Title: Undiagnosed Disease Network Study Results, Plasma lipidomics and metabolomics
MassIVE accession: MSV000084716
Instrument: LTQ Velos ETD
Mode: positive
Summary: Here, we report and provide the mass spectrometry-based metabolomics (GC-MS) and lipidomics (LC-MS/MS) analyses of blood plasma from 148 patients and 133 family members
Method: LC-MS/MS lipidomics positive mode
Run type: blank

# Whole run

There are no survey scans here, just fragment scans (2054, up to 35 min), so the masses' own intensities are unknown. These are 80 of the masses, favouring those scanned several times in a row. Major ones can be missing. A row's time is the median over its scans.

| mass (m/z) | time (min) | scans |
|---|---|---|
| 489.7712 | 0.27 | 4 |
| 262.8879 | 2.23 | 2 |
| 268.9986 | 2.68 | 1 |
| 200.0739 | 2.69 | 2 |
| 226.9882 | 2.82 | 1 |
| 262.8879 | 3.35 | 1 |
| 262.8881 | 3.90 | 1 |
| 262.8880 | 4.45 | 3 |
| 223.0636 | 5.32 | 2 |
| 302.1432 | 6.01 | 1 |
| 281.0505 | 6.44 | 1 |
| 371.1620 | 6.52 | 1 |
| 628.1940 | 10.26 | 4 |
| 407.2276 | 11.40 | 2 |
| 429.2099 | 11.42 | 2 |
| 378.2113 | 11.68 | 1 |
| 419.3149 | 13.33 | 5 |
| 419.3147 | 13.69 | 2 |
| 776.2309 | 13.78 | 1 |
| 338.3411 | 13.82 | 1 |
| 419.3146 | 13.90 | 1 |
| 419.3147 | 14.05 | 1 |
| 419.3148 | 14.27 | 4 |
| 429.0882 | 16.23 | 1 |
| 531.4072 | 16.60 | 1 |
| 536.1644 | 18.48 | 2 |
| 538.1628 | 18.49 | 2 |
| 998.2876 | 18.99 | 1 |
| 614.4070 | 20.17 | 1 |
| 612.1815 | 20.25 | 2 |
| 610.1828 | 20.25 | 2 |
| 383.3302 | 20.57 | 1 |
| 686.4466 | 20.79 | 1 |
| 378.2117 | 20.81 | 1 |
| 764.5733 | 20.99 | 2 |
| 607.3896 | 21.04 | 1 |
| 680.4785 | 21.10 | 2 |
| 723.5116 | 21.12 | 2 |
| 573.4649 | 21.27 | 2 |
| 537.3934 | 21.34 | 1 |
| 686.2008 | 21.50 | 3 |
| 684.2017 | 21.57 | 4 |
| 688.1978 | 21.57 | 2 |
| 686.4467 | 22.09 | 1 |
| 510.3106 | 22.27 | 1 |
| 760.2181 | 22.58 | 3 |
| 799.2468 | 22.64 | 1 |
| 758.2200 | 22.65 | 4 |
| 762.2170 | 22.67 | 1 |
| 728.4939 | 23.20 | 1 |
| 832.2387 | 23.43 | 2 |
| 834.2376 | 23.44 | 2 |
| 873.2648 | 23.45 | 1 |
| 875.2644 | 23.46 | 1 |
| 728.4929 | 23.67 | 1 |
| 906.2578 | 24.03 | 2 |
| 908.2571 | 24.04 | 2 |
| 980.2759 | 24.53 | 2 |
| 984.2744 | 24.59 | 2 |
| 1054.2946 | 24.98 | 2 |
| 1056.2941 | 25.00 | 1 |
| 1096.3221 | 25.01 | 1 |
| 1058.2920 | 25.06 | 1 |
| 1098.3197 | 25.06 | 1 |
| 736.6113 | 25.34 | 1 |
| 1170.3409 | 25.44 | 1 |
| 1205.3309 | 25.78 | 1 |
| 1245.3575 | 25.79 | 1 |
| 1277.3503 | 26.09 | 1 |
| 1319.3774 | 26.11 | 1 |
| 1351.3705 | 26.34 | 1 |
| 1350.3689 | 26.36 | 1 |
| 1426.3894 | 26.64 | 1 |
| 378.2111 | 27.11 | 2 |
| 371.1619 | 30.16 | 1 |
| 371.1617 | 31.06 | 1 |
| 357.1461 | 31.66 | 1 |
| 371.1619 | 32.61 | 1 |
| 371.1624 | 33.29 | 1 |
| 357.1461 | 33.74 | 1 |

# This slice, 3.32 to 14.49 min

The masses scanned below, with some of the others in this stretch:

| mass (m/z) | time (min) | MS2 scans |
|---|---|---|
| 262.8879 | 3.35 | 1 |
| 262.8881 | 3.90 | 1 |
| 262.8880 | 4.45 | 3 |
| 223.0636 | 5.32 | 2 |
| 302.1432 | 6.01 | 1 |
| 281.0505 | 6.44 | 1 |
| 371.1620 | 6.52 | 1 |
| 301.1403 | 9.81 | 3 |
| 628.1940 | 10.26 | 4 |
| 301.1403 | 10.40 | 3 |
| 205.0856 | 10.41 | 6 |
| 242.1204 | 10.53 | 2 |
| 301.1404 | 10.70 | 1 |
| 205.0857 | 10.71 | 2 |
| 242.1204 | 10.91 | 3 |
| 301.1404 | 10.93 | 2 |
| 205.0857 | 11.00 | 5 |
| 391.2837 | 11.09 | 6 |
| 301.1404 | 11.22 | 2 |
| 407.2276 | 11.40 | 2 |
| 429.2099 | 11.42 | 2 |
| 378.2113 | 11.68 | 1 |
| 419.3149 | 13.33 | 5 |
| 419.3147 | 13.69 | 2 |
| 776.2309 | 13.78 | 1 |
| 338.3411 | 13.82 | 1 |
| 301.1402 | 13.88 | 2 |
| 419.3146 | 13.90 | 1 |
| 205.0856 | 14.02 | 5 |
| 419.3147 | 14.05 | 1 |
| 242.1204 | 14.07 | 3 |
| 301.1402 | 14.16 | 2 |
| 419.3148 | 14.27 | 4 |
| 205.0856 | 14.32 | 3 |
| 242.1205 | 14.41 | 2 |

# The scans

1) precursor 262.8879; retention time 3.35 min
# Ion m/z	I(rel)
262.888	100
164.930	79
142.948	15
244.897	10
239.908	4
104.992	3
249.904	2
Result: Reads as inorganic or metal-containing ion. Estimated probability 0.80.

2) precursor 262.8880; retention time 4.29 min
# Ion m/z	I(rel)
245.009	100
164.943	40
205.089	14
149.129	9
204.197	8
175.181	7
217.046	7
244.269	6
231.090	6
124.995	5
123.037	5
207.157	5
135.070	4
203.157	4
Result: Reads as inorganic or metal-containing ion. A better scan would help confirm this. Estimated probability 0.72.

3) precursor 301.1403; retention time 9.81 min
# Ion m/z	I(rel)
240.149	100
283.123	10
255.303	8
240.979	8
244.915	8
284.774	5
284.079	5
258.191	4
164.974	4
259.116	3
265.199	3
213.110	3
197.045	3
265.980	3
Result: Likely formula C16H22O4 ([M+Na]+, ion C16H22NaO4+). This ion alone may not settle the call. Estimated probability 0.90.
Annotated peaks: 240.149 = C15H21NaO+•

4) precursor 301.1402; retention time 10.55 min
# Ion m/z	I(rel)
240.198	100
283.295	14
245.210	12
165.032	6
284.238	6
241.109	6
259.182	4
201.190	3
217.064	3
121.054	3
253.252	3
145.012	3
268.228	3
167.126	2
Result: Ion formula C16H22NaO4+; adduct and structure open. This ion alone may not settle the call.

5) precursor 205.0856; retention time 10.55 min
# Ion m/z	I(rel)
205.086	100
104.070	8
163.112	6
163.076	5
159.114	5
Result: Tentative composition C12H13O3+. A better scan would help confirm this.

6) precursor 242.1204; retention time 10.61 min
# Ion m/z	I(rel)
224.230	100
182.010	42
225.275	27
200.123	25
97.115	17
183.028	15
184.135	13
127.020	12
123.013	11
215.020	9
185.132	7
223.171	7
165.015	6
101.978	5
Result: Tentative composition C12H20NO2S+. A better scan would help confirm this. Some main peaks are unassigned, so the spectrum may be mixed.

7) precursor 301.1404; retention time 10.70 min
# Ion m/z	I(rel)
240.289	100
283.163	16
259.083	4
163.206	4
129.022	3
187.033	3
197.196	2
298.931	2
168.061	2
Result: Tentative composition C16H22NaO4+. A better scan would help confirm this.

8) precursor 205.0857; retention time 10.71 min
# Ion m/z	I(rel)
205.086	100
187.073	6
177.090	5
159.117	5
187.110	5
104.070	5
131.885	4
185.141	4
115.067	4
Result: Tentative composition C12H13O3+. A better scan would help confirm this.

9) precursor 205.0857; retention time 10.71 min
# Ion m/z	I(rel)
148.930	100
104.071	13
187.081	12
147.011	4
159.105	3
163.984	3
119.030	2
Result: Tentative composition C12H13O3+. A better scan would help confirm this. Some main peaks are unassigned, so the spectrum may be mixed.

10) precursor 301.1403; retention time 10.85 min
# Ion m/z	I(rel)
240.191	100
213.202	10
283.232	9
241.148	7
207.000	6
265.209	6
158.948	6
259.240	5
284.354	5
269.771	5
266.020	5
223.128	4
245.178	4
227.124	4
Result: Tentative composition C16H22NaO4+. A better scan would help confirm this.

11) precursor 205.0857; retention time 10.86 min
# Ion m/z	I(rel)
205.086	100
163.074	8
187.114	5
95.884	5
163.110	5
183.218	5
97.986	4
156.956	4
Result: Tentative composition C12H13O3+.

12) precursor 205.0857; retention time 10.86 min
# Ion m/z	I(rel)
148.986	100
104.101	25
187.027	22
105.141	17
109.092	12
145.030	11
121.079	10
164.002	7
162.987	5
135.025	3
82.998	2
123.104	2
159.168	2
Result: Tentative composition C12H13O3+. A better scan would help confirm this. Some main peaks are unassigned, so the spectrum may be mixed.

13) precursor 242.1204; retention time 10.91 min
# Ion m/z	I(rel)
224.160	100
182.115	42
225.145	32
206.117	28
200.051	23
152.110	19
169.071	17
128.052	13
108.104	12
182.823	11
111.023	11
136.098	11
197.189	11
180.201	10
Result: Tentative composition C12H20NO2S+. A better scan would help confirm this. Some main peaks are unassigned, so the spectrum may be mixed.

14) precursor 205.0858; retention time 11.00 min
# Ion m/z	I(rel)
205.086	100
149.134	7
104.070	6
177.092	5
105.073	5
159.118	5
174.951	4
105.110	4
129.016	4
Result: Tentative composition C12H13O3+. A better scan would help confirm this.

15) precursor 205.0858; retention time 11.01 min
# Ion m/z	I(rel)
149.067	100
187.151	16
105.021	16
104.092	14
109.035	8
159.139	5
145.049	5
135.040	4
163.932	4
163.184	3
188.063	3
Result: Tentative composition C12H13O3+. A better scan would help confirm this. Some main peaks are unassigned, so the spectrum may be mixed.

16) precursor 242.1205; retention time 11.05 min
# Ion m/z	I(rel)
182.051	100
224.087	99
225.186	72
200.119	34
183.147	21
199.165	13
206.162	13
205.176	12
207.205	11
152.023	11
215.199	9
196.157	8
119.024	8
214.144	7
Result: Tentative composition C12H20NO2S+. A better scan would help confirm this. Some main peaks are unassigned, so the spectrum may be mixed.

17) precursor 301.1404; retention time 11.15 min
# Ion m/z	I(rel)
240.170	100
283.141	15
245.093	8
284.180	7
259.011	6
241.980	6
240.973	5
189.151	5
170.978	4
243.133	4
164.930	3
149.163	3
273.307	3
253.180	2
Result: Tentative composition C16H22NaO4+. A better scan would help confirm this.

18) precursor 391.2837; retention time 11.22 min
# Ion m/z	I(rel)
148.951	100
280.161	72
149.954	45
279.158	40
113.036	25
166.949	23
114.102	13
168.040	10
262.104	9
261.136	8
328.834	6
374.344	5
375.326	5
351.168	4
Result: Tentative composition C24H39O4+. Some main peaks are unassigned, so the spectrum may be mixed.

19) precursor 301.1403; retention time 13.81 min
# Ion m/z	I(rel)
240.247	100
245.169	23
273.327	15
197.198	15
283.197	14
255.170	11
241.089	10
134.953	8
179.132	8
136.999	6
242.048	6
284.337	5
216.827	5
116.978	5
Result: Tentative composition C16H22NaO4+. A better scan would help confirm this.

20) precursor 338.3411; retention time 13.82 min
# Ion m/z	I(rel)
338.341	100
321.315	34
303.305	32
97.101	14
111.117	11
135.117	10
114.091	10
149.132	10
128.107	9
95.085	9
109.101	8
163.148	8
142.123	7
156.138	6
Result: [M+H]+ of FA 22:1 amide, C22H43NO; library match, given at the level the spectrum supports. Belongs to fatty acid amide.
Annotated peaks: 338.341 = C22H44NO+ (precursor) | 321.315 = C22H41O+ loss of NH3 | 303.305 = C22H39+ loss of H2O + NH3 | 163.148 = C12H19+ | 156.138 = C9H18NO+ | 149.132 = C11H17+ | 142.123 = C8H16NO+ | 135.117 = C10H15+ | 128.107 = C7H14NO+ | 114.091 = C6H12NO+ | 111.117 = C8H15+ | 109.101 = C8H13+ | 97.101 = C7H13+

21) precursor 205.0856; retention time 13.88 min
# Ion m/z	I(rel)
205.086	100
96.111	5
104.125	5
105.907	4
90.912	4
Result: Ion formula C12H13O3+; adduct and structure open. A better scan would help confirm this.

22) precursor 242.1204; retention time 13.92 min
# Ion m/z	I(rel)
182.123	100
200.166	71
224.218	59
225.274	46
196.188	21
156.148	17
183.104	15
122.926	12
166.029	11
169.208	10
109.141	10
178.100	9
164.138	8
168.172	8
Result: Not annotated.

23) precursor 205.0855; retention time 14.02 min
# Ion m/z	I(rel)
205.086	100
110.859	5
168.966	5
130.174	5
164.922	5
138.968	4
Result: Tentative composition C12H13O3+. A better scan would help confirm this.

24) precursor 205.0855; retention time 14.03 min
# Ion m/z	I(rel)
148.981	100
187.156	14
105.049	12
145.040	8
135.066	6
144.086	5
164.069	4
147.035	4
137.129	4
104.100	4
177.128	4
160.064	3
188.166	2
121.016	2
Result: Tentative composition C12H13O3+. A better scan would help confirm this. Some main peaks are unassigned, so the spectrum may be mixed.

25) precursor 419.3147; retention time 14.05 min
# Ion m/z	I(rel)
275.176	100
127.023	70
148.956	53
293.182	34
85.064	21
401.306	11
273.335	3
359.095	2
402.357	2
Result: Tentative composition C26H43O4+. A better scan would help confirm this. Some main peaks are unassigned, so the spectrum may be mixed.

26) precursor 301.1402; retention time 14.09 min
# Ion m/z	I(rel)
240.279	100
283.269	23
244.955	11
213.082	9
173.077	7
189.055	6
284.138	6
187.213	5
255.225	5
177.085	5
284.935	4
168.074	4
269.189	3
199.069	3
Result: Ion formula C16H22NaO4+; adduct and structure open. This ion alone may not settle the call.

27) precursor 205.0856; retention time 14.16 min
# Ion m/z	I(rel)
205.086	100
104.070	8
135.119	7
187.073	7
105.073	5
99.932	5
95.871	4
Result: Tentative composition C12H13O3+. A better scan would help confirm this.

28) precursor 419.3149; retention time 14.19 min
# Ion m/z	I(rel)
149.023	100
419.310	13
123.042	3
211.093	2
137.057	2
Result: Tentative composition C26H43O4+. Estimated probability 0.89. Likely class: Benzene and substituted derivatives.
Annotated peaks: 149.023 = C8H5O3+
Ranked candidates for C26H42O4 [M+H]+: Diisononyl phthalate, CC(C)CCCCCCOC(=O)c1ccccc1C(=O)OCCCCCCC(C)C: 0.11 | CCCCC(C)COC(=O)c1ccccc1C(=O)OCCC(C)CC(C)CCCC: 0.07 | 1-O-dodecyl 2-O-(4-methylpentyl) benzene-1,2-dicarboxylate, CCCCCCCCCCCCOC(=O)c1ccccc1C(=O)OCCCC(C)C: 0.05 | Octyl decyl phthalate, CCCCCCCCCCOC(=O)c1ccccc1C(=O)OCCCCCCCC: 0.05 | Dinonyl phthalate, CCCCCCCCCOC(=O)c1ccccc1C(=O)OCCCCCCCCC: 0.04 | none of these: 0.68

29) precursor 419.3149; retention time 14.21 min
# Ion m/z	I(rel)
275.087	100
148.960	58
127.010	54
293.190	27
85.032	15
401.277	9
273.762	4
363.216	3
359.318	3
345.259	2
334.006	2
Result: Tentative composition C26H43O4+. A better scan would help confirm this. Some main peaks are unassigned, so the spectrum may be mixed.

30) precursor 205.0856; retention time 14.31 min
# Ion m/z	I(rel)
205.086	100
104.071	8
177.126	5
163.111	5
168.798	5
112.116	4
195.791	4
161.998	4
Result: Tentative composition C12H13O3+. A better scan would help confirm this.

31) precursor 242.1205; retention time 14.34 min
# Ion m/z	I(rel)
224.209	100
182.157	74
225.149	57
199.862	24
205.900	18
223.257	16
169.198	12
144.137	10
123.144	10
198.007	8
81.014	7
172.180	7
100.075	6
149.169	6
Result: Tentative composition C12H20NO2S+. A better scan would help confirm this. Some main peaks are unassigned, so the spectrum may be mixed.

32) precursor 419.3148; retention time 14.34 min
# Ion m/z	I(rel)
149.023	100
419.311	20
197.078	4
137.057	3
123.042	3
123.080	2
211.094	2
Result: Likely formula C26H42O4 ([M+H]+, ion C26H43O4+). Estimated probability 0.79. Likely class: Benzene and substituted derivatives. A better scan would help confirm this.
Annotated peaks: 419.311 = C26H43O4+ (precursor) | 149.023 = C8H5O3+
Ranked candidates for C26H42O4 [M+H]+: Diisononyl phthalate, CC(C)CCCCCCOC(=O)c1ccccc1C(=O)OCCCCCCC(C)C: 0.24 | Octyl decyl phthalate, CCCCCCCCCCOC(=O)c1ccccc1C(=O)OCCCCCCCC: 0.04 | 2-O-(5-methylhexyl) 1-O-undecyl benzene-1,2-dicarboxylate, CCCCCCCCCCCOC(=O)c1ccccc1C(=O)OCCCCC(C)C: 0.03 | 1-O-dodecyl 2-O-(4-methylpentyl) benzene-1,2-dicarboxylate, CCCCCCCCCCCCOC(=O)c1ccccc1C(=O)OCCCC(C)C: 0.03 | Dinonyl phthalate, CCCCCCCCCOC(=O)c1ccccc1C(=O)OCCCCCCCCC: 0.03 | none of these: 0.63

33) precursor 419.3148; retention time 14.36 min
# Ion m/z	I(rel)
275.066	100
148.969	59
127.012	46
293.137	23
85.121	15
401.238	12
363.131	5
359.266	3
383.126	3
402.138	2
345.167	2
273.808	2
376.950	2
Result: Ion formula C26H43O4+; adduct and structure open. A better scan would help confirm this. Some main peaks are unassigned, so the spectrum may be mixed.

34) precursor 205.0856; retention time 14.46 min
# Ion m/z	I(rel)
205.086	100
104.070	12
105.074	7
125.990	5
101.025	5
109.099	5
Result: Tentative composition C12H13O3+.

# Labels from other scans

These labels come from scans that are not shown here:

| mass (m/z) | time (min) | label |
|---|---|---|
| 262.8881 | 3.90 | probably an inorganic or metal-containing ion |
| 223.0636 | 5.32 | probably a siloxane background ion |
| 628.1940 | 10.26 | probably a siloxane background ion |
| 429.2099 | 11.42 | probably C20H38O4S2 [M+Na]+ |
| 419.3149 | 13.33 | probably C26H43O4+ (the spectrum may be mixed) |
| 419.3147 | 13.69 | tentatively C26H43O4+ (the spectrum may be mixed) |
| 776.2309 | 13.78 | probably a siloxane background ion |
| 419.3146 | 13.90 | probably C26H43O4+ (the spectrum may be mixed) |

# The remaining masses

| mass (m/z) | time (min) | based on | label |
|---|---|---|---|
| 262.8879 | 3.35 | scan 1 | probably an inorganic or metal-containing ion |
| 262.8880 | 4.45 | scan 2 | probably an inorganic or metal-containing ion |
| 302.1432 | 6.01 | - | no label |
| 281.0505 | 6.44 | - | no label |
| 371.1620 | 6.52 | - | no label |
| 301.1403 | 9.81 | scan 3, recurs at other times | probably C16H22O4 [M+Na]+ (perhaps background, or a peak's tail) |
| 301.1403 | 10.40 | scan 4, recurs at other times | probably C16H22NaO4+ (perhaps background, or a peak's tail) |
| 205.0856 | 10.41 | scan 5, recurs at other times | tentatively C12H13O3+ (perhaps background, or a peak's tail) |
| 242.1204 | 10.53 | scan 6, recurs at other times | tentatively C12H20NO2S+ (the spectrum may be mixed) (perhaps background, or a peak's tail) |
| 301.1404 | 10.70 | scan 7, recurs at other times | tentatively C16H22NaO4+ (perhaps background, or a peak's tail) |
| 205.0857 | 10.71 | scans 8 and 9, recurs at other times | tentatively C12H13O3+ (perhaps background, or a peak's tail) |
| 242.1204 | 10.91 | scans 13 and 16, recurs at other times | tentatively C12H20NO2S+ (the spectrum may be mixed) (perhaps background, or a peak's tail) |
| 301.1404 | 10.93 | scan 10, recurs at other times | tentatively C16H22NaO4+ (perhaps background, or a peak's tail) |
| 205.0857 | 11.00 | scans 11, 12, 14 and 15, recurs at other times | tentatively C12H13O3+ (perhaps background, or a peak's tail) |
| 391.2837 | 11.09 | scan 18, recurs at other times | tentatively C24H39O4+ (the spectrum may be mixed) (perhaps background, or a peak's tail) |
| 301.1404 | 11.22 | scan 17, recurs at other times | tentatively C16H22NaO4+ (perhaps background, or a peak's tail) |
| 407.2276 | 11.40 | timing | probably [M+H]+ of the molecule that gives 429.2099 (C20H38O4S2) |
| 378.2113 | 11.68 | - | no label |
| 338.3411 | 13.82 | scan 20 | putatively FA 22:1 amide, C22H43NO [M+H]+, usually a lab contaminant |
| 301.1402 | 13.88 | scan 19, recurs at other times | tentatively C16H22NaO4+ (perhaps background, or a peak's tail) |
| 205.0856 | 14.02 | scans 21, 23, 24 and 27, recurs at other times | probably C12H13O3+ (perhaps background, or a peak's tail) |
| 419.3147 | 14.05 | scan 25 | tentatively C26H43O4+ (the spectrum may be mixed) |
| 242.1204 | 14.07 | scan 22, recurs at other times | no label (perhaps background, or a peak's tail) |
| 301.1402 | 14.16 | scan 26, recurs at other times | probably C16H22NaO4+ (perhaps background, or a peak's tail) |
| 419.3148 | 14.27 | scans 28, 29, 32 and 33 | probably C26H42O4 [M+H]+ |
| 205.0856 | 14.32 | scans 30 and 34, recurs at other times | tentatively C12H13O3+ (perhaps background, or a peak's tail) |
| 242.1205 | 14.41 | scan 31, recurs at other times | tentatively C12H20NO2S+ (the spectrum may be mixed) (perhaps background, or a peak's tail) |

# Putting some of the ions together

- At 11.42 min, 2 masses probably come from one molecule, C20H38O4S2: 429.2099 [M+Na]+ and 407.2276 [M+H]+.